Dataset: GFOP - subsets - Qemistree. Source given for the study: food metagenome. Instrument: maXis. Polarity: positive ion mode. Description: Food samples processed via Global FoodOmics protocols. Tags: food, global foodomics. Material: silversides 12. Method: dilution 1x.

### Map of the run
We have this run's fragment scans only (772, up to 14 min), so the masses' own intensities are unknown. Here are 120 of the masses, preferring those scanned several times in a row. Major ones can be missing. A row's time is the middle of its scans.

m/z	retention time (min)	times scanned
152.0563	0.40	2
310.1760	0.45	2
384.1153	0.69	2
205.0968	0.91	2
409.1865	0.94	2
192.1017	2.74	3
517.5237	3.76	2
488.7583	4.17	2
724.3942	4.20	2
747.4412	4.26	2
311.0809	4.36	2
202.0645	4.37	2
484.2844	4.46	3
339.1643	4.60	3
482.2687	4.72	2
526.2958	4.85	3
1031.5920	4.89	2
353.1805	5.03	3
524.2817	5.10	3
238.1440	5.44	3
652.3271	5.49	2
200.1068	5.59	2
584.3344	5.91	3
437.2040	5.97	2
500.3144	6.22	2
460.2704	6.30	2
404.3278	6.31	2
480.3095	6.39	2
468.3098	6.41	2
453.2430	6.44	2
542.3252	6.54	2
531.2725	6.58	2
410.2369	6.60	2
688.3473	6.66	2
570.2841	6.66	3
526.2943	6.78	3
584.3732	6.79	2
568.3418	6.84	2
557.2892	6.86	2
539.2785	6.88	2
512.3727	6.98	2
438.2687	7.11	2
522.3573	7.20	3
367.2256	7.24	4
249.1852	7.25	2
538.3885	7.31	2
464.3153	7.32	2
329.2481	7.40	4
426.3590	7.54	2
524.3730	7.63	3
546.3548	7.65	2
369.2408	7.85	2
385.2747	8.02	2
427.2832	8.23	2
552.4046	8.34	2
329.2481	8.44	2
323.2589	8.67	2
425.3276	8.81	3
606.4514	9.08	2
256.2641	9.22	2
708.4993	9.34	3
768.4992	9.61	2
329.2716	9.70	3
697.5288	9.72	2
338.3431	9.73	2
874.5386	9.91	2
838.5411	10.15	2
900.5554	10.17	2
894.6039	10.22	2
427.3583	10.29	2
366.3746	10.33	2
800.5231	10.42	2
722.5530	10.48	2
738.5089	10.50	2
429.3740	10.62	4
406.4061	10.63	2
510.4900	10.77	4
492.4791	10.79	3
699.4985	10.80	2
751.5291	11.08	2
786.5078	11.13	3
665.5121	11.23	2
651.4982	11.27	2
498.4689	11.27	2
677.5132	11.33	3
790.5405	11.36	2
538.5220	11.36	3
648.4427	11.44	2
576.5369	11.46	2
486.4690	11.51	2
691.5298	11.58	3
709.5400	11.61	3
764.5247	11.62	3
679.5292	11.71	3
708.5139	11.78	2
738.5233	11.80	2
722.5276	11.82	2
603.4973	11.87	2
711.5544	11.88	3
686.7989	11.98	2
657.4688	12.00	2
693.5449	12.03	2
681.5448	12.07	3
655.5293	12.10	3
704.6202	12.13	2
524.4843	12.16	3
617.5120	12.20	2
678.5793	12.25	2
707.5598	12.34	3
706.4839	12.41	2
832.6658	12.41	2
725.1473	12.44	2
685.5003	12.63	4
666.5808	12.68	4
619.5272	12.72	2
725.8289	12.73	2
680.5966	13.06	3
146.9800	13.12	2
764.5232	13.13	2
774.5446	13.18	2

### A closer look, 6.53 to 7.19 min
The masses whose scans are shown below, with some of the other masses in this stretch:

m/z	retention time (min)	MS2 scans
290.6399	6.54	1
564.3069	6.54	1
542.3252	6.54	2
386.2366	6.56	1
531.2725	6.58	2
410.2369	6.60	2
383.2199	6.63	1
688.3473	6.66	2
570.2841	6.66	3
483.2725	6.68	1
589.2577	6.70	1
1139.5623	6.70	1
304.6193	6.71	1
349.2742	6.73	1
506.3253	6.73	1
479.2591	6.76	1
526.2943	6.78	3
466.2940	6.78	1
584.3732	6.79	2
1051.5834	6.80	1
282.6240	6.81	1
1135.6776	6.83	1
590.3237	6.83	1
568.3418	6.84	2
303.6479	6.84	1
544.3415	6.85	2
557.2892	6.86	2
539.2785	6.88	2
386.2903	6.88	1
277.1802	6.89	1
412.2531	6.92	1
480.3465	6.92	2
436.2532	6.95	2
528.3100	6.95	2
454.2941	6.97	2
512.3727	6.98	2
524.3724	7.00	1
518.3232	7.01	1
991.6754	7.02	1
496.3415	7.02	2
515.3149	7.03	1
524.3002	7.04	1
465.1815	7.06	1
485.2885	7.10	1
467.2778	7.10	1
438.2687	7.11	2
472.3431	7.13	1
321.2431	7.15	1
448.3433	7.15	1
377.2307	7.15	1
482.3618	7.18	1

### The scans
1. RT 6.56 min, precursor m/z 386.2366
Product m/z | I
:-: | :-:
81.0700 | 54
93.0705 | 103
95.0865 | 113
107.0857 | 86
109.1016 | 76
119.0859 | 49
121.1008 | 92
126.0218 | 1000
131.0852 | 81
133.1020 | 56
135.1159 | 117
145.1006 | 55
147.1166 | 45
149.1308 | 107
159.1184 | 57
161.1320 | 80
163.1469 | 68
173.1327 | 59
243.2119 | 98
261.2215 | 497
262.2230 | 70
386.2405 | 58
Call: A weak lead: FA 18:3 amide of taurine, C20H35NO4S, [M+H]+.
Peak formulas, by exact mass:
  81.0700 C6H9+
  93.0705 C7H9+
  95.0865 C7H11+
  107.0857 C8H11+
  109.1016 C8H13+
  119.0859 C9H11+
  121.1008 C9H13+
  126.0218 C2H8NO3S+
  131.0852 C10H11+
  133.1020 C10H13+
  135.1159 C10H15+
  145.1006 C11H13+
  147.1166 C11H15+
  161.1320 C12H17+
  163.1469 C12H19+
  173.1327 C13H17+
  243.2119 C18H27+
  261.2215 C18H29O+

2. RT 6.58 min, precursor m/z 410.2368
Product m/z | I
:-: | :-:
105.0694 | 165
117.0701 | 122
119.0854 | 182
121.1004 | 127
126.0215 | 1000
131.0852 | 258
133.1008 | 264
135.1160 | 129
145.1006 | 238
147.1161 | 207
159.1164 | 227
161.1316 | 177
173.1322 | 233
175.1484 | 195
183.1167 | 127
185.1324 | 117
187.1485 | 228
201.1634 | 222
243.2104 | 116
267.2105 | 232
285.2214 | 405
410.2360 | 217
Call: C22H35NO4S, seen as [M+H]+: FA 20:5 amide of taurine. Belongs to N-acyl amide.
Peak formulas, by exact mass:
  105.0694 C8H9+
  117.0701 C9H9+
  119.0854 C9H11+
  121.1004 C9H13+
  126.0215 C2H8NO3S+
  131.0852 C10H11+
  133.1008 C10H13+
  135.1160 C10H15+
  145.1006 C11H13+
  147.1161 C11H15+
  159.1164 C12H15+
  161.1316 C12H17+
  173.1322 C13H17+
  175.1484 C13H19+
  183.1167 C14H15+
  185.1324 C14H17+
  187.1485 C14H19+
  201.1634 C15H21+
  243.2104 C18H27+
  267.2105 C20H27+
  285.2214 C20H29O+
  410.2360 C22H36NO4S+ (precursor)

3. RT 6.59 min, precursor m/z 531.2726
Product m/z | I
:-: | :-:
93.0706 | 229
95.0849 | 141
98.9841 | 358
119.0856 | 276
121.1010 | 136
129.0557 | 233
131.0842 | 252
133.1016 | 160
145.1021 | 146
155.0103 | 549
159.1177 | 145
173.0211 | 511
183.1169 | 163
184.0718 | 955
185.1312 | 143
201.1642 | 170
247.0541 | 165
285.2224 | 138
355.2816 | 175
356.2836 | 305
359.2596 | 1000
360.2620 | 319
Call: Small ions: 159.1177 C12H15+, 133.1016 C10H13+, 121.1010 C9H13+, 119.0856 C9H11+, 95.0849 C7H11+, 93.0706 C7H9+.

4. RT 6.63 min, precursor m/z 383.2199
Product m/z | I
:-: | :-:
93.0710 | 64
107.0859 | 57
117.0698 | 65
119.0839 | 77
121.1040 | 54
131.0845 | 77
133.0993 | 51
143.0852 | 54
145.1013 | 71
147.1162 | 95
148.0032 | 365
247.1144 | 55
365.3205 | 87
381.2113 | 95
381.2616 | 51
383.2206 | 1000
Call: Small ions: 147.1162 C11H15+, 145.1013 C11H13+, 143.0852 C11H11+, 117.0698 C9H9+, 107.0859 C8H11+.

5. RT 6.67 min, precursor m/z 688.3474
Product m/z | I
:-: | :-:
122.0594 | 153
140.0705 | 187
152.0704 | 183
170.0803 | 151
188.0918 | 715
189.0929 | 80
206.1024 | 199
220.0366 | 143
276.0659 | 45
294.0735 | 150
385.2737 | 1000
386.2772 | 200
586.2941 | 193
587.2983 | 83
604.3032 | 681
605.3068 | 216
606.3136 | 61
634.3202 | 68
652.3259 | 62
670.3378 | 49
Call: Tentatively CCC=CCC=CCC=CCC=CCC=CCC=CCCC(=O)OC(CO)COP(=O)(O)OCCNCC1(O)OCC(O)C(O)C1O or a related isomer (C33H54NO12P, [M+H]+).
Possible structures for C33H54NO12P [M+H]+ (probability):
  CCC=CCC=CCC=CCC=CCC=CCC=CCCC(=O)OC(CO)COP(=O)(O)OCCNCC1(O)OCC(O)C(O)C1O, p=37%
  CCC=CCC=CCC=CCC=CCC=CCC=CCCC(=O)OCC(O)COP(=O)(O)OCCNCC1(O)OCC(O)C(O)C1O, p=33%
  other, p=30%
Peak formulas, by exact mass:
  122.0594 C7H8NO+
  140.0705 C7H10NO2+
  152.0704 C8H10NO2+
  170.0803 C8H12NO3+
  188.0918 C8H14NO4+
  206.1024 C8H16NO5+
  220.0366 C7H11NO5P+
  276.0659 C17H10NO3+
  294.0735 C10H17NO7P+
  385.2737 C25H37O3+
  604.3032 C32H47NO8P+
  652.3259 C33H51NO10P+ loss of 2 H2O
  670.3378 C33H53NO11P+ loss of H2O

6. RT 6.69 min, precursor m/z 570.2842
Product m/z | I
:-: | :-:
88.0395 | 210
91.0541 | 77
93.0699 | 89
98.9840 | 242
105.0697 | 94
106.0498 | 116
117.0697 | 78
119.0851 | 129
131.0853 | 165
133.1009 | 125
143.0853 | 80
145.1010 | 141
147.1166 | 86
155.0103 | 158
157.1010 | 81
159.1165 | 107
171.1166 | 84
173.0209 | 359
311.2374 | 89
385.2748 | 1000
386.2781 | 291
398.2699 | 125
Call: LPS 22:6, C28H44NO9P, [M+H]+ (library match). Class: lysophosphatidylserine.
Peak formulas, by exact mass:
  91.0541 C7H7+
  93.0699 C7H9+
  98.9840 H4O4P+
  105.0697 C8H9+
  106.0498 C3H8NO3+
  117.0697 C9H9+
  119.0851 C9H11+
  131.0853 C10H11+
  133.1009 C10H13+
  143.0853 C11H11+
  145.1010 C11H13+
  147.1166 C11H15+
  155.0103 C3H8O5P+
  157.1010 C12H13+
  159.1165 C12H15+
  171.1166 C13H15+
  173.0209 C3H10O6P+
  311.2374 C22H31O+
  385.2748 C25H37O3+
  398.2699 C25H36NO3+

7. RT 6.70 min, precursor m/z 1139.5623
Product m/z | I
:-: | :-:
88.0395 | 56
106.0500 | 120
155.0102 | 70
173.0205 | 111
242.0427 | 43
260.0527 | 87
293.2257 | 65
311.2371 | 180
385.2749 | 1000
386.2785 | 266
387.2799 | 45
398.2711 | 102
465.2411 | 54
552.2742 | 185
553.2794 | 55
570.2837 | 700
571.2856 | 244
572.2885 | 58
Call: Elutes with scan 6, and together they fit one molecule, C28H44NO9P, as [M+H]+ there and [2M+H]+ here. Likely the lipid LPS 22:6 (C28H44NO9P, [2M+H]+). Another ion of the same compound would help confirm this.
Peak formulas, by exact mass:
  88.0395 C3H6NO2+
  106.0500 C3H8NO3+
  155.0102 C3H8O5P+
  173.0205 C3H10O6P+
  242.0427 C6H13NO7P+
  260.0527 C6H15NO8P+

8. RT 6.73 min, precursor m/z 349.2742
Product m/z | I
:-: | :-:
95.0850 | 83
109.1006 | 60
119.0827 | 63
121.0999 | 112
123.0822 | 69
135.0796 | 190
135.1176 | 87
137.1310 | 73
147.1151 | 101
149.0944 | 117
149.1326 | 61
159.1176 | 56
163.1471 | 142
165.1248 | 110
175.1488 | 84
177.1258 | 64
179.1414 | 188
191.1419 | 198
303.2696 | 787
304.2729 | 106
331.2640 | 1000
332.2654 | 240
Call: C22H37O3+; most likely C22H36O3 as [M+H]+. No structure assigned.
Peak formulas, by exact mass:
  95.0850 C7H11+
  109.1006 C8H13+
  121.0999 C9H13+
  135.0796 C9H11O+
  135.1176 C10H15+
  149.1326 C11H17+
  159.1176 C12H15+
  163.1471 C12H19+
  175.1488 C13H19+
  191.1419 C13H19O+
  303.2696 C21H35O+ loss of CH2O2
  331.2640 C22H35O2+ loss of H2O

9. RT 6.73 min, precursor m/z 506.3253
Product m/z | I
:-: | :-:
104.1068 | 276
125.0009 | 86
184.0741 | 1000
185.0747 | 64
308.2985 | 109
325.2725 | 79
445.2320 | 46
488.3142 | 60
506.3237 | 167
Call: Lipid: LPC 17:2 (C25H48NO7P, [M+H]+). The chain is known only by its carbons and double bonds.
Peak formulas, by exact mass:
  104.1068 C5H14NO+
  184.0741 C5H15NO4P+
  325.2725 C20H37O3+
  488.3142 C25H47NO6P+ loss of H2O
  506.3237 C25H49NO7P+ (precursor)

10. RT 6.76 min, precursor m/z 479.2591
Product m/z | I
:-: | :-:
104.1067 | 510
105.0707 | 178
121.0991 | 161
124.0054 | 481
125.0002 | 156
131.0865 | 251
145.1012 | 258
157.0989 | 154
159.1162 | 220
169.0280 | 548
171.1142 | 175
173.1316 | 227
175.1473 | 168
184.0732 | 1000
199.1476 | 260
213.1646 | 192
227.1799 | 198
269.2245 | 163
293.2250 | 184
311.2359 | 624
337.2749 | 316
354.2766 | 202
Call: Small ions: 159.1162 C12H15+, 145.1012 C11H13+, 131.0865 C10H11+, 105.0707 C8H9+, 104.1067 C5H14NO+. Often a marker: 104.1067 (choline); isomers are possible. Candidate ion formulas, none certain: C25H39N2O5S+ 0.18.

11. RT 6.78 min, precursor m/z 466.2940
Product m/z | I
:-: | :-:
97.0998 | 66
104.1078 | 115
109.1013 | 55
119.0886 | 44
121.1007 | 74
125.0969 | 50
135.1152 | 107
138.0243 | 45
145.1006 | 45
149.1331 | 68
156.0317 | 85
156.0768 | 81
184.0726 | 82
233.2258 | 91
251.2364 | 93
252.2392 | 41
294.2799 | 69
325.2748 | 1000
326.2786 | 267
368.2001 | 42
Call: The ion is C22H45NO7P+. Class: Glycerophospholipids.
Peak formulas, by exact mass:
  104.1078 C5H14NO+
  109.1013 C8H13+
  121.1007 C9H13+
  125.0969 C8H13O+
  145.1006 C11H13+
  149.1331 C11H17+
  184.0726 C5H15NO4P+
  233.2258 C17H29+
  251.2364 C17H31O+
  294.2799 C19H36NO+
  325.2748 C20H37O3+
  368.2001 C19H31NO4P+

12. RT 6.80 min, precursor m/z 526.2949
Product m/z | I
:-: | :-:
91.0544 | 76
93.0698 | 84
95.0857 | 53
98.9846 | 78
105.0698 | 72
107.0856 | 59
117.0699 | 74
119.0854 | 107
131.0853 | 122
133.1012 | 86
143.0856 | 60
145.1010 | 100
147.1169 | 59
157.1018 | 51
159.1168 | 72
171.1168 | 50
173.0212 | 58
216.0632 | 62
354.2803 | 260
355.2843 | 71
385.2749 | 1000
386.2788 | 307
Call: Level 3: LPE 22:6 | C27H44NO7P | [M+H]+.
Peak formulas, by exact mass:
  91.0544 C7H7+
  93.0698 C7H9+
  95.0857 C7H11+
  98.9846 H4O4P+
  105.0698 C8H9+
  107.0856 C8H11+
  117.0699 C9H9+
  119.0854 C9H11+
  131.0853 C10H11+
  133.1012 C10H13+
  143.0856 C11H11+
  145.1010 C11H13+
  147.1169 C11H15+
  157.1018 C12H13+
  159.1168 C12H15+
  171.1168 C13H15+
  173.0212 C3H10O6P+
  216.0632 C5H15NO6P+
  354.2803 C24H36NO+
  385.2749 C25H37O3+

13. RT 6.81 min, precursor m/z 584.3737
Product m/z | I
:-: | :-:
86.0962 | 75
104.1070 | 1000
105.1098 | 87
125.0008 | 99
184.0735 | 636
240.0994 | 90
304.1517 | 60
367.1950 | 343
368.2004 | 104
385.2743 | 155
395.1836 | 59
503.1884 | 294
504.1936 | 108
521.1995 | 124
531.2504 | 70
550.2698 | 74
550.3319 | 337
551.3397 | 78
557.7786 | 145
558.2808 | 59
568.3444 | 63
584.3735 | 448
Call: Level 3: LPC 23:5 | C31H54NO7P | [M+H]+.
Peak formulas, by exact mass:
  86.0962 C5H12N+
  104.1070 C5H14NO+
  125.0008 C2H6O4P+
  184.0735 C5H15NO4P+
  240.0994 C8H19NO5P+
  304.1517 C10H27NO7P+
  385.2743 C25H37O3+
  550.3319 C30H49NO6P+
  584.3735 C31H55NO7P+ (precursor)

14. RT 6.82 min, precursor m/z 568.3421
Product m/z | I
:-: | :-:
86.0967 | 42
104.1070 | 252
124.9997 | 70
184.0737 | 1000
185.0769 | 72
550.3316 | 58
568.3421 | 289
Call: Level 3: LPC 22:6 | C30H50NO7P | [M+H]+. Double-bond position and branching are not determined.
Peak formulas, by exact mass:
  86.0967 C5H12N+
  104.1070 C5H14NO+
  124.9997 C2H6O4P+
  184.0737 C5H15NO4P+
  550.3316 C30H49NO6P+ loss of H2O
  568.3421 C30H51NO7P+ (precursor)

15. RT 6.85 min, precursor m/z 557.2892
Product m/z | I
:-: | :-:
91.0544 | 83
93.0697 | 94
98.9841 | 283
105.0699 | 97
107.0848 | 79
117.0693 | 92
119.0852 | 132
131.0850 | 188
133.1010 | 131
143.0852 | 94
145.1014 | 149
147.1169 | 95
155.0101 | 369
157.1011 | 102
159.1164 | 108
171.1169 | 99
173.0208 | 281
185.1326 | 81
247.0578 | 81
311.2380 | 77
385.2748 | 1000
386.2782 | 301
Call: A weak lead: LPG 22:6, C28H45O9P, [M+H]+.
Peak formulas, by exact mass:
  91.0544 C7H7+
  93.0697 C7H9+
  98.9841 H4O4P+
  105.0699 C8H9+
  107.0848 C8H11+
  117.0693 C9H9+
  119.0852 C9H11+
  131.0850 C10H11+
  133.1010 C10H13+
  143.0852 C11H11+
  145.1014 C11H13+
  147.1169 C11H15+
  155.0101 C3H8O5P+
  157.1011 C12H13+
  159.1164 C12H15+
  171.1169 C13H15+
  173.0208 C3H10O6P+
  185.1326 C14H17+
  247.0578 C6H16O8P+
  311.2380 C22H31O+
  385.2748 C25H37O3+

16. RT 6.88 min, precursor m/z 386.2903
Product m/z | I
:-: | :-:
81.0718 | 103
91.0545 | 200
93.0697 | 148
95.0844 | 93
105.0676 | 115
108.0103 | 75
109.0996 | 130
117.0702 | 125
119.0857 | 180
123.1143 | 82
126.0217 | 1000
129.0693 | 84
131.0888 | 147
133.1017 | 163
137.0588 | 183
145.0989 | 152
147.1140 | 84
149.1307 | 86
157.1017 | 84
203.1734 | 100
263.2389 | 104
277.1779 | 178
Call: Tentative composition C21H40NO5+. Some main peaks are unassigned, so the spectrum may be mixed.

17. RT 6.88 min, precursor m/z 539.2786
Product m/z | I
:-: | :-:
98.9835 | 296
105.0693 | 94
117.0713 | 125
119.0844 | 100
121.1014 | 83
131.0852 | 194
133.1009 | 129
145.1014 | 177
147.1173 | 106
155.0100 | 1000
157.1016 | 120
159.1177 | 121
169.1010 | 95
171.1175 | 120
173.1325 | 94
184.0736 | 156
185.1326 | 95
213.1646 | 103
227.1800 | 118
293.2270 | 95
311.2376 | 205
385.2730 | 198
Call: Elutes with scan 15, and together they fit one molecule, C28H45O9P, as [M+H]+ there and [M+H-H2O]+ here. A weak lead: LPG 22:6, C28H45O9P, [M+H-H2O]+. Another ion of the same compound would help confirm this.
Peak formulas, by exact mass:
  98.9835 H4O4P+
  105.0693 C8H9+
  119.0844 C9H11+
  121.1014 C9H13+
  131.0852 C10H11+
  133.1009 C10H13+
  145.1014 C11H13+
  147.1173 C11H15+
  155.0100 C3H8O5P+
  157.1016 C12H13+
  159.1177 C12H15+
  169.1010 C13H13+
  171.1175 C13H15+
  173.1325 C13H17+
  185.1326 C14H17+
  213.1646 C16H21+
  227.1800 C17H23+
  293.2270 C22H29+
  311.2376 C22H31O+

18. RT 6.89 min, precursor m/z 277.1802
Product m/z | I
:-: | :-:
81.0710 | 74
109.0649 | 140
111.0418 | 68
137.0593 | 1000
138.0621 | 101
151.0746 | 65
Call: The ion is C17H25O3+.
Peak formulas, by exact mass:
  109.0649 C7H9O+
  137.0593 C8H9O2+
  151.0746 C9H11O2+

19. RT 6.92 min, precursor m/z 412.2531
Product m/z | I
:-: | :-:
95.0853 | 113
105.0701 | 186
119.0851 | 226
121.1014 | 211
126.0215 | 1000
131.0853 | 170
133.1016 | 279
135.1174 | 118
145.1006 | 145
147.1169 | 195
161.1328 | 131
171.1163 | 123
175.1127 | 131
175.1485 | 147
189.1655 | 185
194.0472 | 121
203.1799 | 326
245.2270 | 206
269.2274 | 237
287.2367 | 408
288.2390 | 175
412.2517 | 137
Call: FA 20:4 amide of taurine, C22H37NO4S, [M+H]+ (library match). Class: N-acyl amide.
Peak formulas, by exact mass:
  95.0853 C7H11+
  105.0701 C8H9+
  119.0851 C9H11+
  121.1014 C9H13+
  126.0215 C2H8NO3S+
  131.0853 C10H11+
  133.1016 C10H13+
  135.1174 C10H15+
  145.1006 C11H13+
  147.1169 C11H15+
  161.1328 C12H17+
  171.1163 C13H15+
  175.1127 C12H15O+
  175.1485 C13H19+
  194.0472 C6H12NO4S+
  203.1799 C15H23+
  245.2270 C18H29+
  269.2274 C20H29+
  287.2367 C20H31O+
  412.2517 C22H38NO4S+ (precursor)

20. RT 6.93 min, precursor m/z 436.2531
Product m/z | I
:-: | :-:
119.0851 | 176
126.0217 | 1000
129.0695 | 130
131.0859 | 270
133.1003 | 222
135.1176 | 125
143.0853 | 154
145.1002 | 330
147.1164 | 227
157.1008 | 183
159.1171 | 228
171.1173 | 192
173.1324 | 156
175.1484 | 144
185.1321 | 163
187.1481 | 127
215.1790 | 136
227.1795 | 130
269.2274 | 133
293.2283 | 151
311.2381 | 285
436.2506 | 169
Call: Lipid FA 22:6 amide of taurine (C24H37NO4S, [M+H]+), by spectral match. The chain is known only by its carbons and double bonds. Class: N-acyl amide.
Peak formulas, by exact mass:
  119.0851 C9H11+
  126.0217 C2H8NO3S+
  129.0695 C10H9+
  131.0859 C10H11+
  133.1003 C10H13+
  135.1176 C10H15+
  143.0853 C11H11+
  145.1002 C11H13+
  147.1164 C11H15+
  157.1008 C12H13+
  159.1171 C12H15+
  171.1173 C13H15+
  173.1324 C13H17+
  175.1484 C13H19+
  185.1321 C14H17+
  187.1481 C14H19+
  215.1790 C16H23+
  227.1795 C17H23+
  269.2274 C20H29+
  293.2283 C19H33S+
  436.2506 C24H38NO4S+ (precursor)

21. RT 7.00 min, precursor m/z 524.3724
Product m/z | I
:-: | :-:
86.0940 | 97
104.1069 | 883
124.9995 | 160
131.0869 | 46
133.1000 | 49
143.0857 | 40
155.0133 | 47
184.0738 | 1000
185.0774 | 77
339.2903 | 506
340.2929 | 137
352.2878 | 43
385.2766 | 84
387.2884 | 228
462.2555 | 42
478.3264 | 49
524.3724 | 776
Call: LPC 18:0, C26H54NO7P, [M+H]+; lysophosphatidylcholine by its class-specific fragments.
Peak formulas, by exact mass:
  104.1069 C5H14NO+
  124.9995 C2H6O4P+
  133.1000 C10H13+
  143.0857 C11H11+
  184.0738 C5H15NO4P+
  339.2903 C21H39O3+
  387.2884 C25H39O3+
  478.3264 C24H49NO6P+ loss of C2H6O
  524.3724 C26H55NO7P+ (precursor)

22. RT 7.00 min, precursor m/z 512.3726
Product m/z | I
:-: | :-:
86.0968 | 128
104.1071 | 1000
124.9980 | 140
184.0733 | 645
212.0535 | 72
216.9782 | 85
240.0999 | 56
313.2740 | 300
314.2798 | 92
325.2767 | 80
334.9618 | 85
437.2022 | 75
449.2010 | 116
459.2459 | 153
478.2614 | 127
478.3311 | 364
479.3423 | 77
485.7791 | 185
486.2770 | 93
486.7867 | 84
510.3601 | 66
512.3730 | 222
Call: C25H55NO7P+; most likely C25H54NO7P as [M+H]+. No structure assigned. Class: Glycerophospholipids. A better scan would help confirm this.
Possible structures for C25H54NO7P [M+H]+ (probability):
  1-O-(2-methoxyhexadecyl)-glycerol-3-phosphocholine, CCCCCCCCCCCCCCC(COCC(O)COP(=O)([O-])OCC[N+](C)(C)C)OC, p=43%
  other, p=57%
Peak formulas, by exact mass:
  86.0968 C5H12N+
  104.1071 C5H14NO+
  184.0733 C5H15NO4P+
  240.0999 C8H19NO5P+
  313.2740 C19H37O3+
  478.3311 C24H49NO6P+
  512.3730 C25H55NO7P+ (precursor)

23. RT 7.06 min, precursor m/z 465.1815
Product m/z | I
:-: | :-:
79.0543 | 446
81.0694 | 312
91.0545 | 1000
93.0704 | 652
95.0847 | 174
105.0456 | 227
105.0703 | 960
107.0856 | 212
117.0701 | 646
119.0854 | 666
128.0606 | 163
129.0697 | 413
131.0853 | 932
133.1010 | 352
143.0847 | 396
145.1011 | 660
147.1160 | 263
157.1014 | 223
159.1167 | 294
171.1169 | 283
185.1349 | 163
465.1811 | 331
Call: Small ions: 171.1169 C13H15+, 159.1167 C12H15+, 157.1014 C12H13+, 147.1160 C11H15+, 145.1011 C11H13+, 143.0847 C11H11+, 133.1010 C10H13+, 131.0853 C10H11+, 129.0697 C10H9+, 119.0854 C9H11+, 117.0701 C9H9+, 107.0856 C8H11+, 105.0703 C8H9+, 93.0704 C7H9+, 91.0545 C7H7+, 81.0694 C6H9+, 79.0543 C6H7+. Often a marker: 91.0545 (benzyl or tropylium); isomers are possible. Candidate ion formulas, none certain: C29H25N2O4+ 0.34.

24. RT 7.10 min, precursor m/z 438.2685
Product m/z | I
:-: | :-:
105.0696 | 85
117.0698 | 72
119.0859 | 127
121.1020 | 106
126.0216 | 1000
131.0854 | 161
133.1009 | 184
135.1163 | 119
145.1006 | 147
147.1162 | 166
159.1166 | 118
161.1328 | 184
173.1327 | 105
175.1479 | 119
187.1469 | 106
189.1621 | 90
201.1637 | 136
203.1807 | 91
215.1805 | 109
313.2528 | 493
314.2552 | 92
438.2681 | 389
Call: A weak lead: FA 22:5 amide of taurine, C24H39NO4S, [M+H]+.
Peak formulas, by exact mass:
  105.0696 C8H9+
  117.0698 C9H9+
  119.0859 C9H11+
  121.1020 C9H13+
  126.0216 C2H8NO3S+
  131.0854 C10H11+
  133.1009 C10H13+
  135.1163 C10H15+
  145.1006 C11H13+
  147.1162 C11H15+
  159.1166 C12H15+
  161.1328 C12H17+
  173.1327 C13H17+
  175.1479 C13H19+
  187.1469 C14H19+
  201.1637 C15H21+
  215.1805 C16H23+
  313.2528 C22H33O+
  438.2681 C24H40NO4S+ (precursor)

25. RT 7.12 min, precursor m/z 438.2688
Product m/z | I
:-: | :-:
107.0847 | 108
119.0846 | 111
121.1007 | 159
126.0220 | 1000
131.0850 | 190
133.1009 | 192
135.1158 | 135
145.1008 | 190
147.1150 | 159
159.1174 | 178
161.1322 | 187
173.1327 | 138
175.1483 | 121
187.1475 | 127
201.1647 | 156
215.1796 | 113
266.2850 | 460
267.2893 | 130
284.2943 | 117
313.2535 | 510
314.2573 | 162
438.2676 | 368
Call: A weak lead: FA 22:5 amide of taurine, C24H39NO4S, [M+H]+.
Peak formulas, by exact mass:
  107.0847 C8H11+
  119.0846 C9H11+
  121.1007 C9H13+
  126.0220 C2H8NO3S+
  131.0850 C10H11+
  133.1009 C10H13+
  135.1158 C10H15+
  145.1008 C11H13+
  159.1174 C12H15+
  161.1322 C12H17+
  173.1327 C13H17+
  175.1483 C13H19+
  187.1475 C14H19+
  201.1647 C15H21+
  215.1796 C16H23+
  266.2850 C18H36N+
  438.2676 C24H40NO4S+ (precursor)

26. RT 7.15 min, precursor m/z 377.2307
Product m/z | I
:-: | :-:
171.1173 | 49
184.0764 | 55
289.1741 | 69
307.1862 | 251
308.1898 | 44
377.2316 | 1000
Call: Tentative composition C20H34NaO5+.
Peak formulas, by exact mass:
  171.1173 C13H15+
  307.1862 C16H28NaO4+ loss of C4H6O
  377.2316 C20H34NaO5+ (precursor)

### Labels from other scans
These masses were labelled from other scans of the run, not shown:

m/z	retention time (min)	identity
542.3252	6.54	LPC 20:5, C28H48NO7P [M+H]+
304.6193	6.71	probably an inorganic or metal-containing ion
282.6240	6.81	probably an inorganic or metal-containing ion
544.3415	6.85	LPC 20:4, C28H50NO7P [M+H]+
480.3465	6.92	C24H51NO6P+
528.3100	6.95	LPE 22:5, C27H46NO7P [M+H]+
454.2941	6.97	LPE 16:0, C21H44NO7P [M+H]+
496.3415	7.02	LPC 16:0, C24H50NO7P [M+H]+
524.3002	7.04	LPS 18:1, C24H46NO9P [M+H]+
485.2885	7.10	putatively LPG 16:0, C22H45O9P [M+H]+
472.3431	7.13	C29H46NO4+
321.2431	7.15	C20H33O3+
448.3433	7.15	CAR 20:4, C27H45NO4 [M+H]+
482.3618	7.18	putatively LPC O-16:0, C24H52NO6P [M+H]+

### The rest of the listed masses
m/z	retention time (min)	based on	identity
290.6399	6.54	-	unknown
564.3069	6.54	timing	probably [M+Na]+ of the molecule that gives 542.3252 (LPC 20:5)
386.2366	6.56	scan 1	tentatively FA 18:3 amide of taurine, C20H35NO4S [M+H]+
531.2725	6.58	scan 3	unknown
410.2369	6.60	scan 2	putatively FA 20:5 amide of taurine, C22H35NO4S [M+H]+
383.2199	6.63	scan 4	unknown
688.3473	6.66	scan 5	tentatively CCC=CCC=CCC=CCC=CCC=CCC=CCCC(=O)OC(CO)COP(=O)(O)OCCNCC1(O)OCC(O)C(O)C1O or an isomer, C33H54NO12P [M+H]+
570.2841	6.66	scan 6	putatively LPS 22:6, C28H44NO9P [M+H]+
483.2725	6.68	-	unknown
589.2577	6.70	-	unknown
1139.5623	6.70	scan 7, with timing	probably [2M+H]+ of the molecule that gives 570.2841 (putatively LPS 22:6)
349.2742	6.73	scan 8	probably C22H36O3 [M+H]+
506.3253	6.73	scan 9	LPC 17:2, C25H48NO7P [M+H]+
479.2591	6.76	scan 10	unknown
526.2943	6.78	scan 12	LPE 22:6, C27H44NO7P [M+H]+
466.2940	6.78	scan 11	C22H45NO7P+
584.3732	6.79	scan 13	LPC 23:5, C31H54NO7P [M+H]+
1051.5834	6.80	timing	probably [2M+H]+ of the molecule that gives 526.2943 (LPE 22:6)
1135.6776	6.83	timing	probably [2M+H]+ of the molecule that gives 568.3418 (LPC 22:6)
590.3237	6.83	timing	probably [M+Na]+ of the molecule that gives 568.3418 (LPC 22:6)
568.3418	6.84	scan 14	LPC 22:6, C30H50NO7P [M+H]+
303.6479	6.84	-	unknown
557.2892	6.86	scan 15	tentatively LPG 22:6, C28H45O9P [M+H]+
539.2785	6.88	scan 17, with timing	probably [M+H-H2O]+ of the molecule that gives 557.2892 (tentatively LPG 22:6)
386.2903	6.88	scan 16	tentatively C21H40NO5+ (the spectrum may be mixed)
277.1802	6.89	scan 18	C17H25O3+
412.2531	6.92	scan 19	putatively FA 20:4 amide of taurine, C22H37NO4S [M+H]+
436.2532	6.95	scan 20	putatively FA 22:6 amide of taurine, C24H37NO4S [M+H]+
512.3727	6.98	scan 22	probably C25H54NO7P [M+H]+
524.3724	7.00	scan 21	LPC 18:0, C26H54NO7P [M+H]+
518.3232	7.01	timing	probably [M+Na]+ of the molecule that gives 496.3415 (LPC 16:0)
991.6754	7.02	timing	probably [2M+H]+ of the molecule that gives 496.3415 (LPC 16:0)
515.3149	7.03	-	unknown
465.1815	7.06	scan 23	unknown
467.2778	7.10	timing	probably [M+H-H2O]+ of the molecule that gives 485.2885 (putatively LPG 16:0)
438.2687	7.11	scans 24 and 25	tentatively FA 22:5 amide of taurine, C24H39NO4S [M+H]+
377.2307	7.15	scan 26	tentatively C20H34NaO5+

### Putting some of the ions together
- At 6.54 min, 2 masses probably come from one molecule, LPC 20:5 (C28H48NO7P): 542.3252 [M+H]+ and 564.3069 [M+Na]+.
- At 6.66 min, 2 masses probably come from one molecule, putatively LPS 22:6 (C28H44NO9P): 570.2841 [M+H]+ and 1139.5623 [2M+H]+.
- At 6.78 min, 2 masses probably come from one molecule, LPE 22:6 (C27H44NO7P): 526.2943 [M+H]+ and 1051.5834 [2M+H]+.
- At 6.84 min, 3 masses probably come from one molecule, LPC 22:6 (C30H50NO7P): 568.3418 [M+H]+, 590.3237 [M+Na]+ and 1135.6776 [2M+H]+.
- At 6.86 min, 2 masses probably come from one molecule, tentatively LPG 22:6 (C28H45O9P): 557.2892 [M+H]+ and 539.2785 [M+H-H2O]+.
- At 7.02 min, 3 masses probably come from one molecule, LPC 16:0 (C24H50NO7P): 496.3415 [M+H]+, 518.3232 [M+Na]+ and 991.6754 [2M+H]+.
- At 7.10 min, 2 masses probably come from one molecule, putatively LPG 16:0 (C22H45O9P): 485.2885 [M+H]+ and 467.2778 [M+H-H2O]+.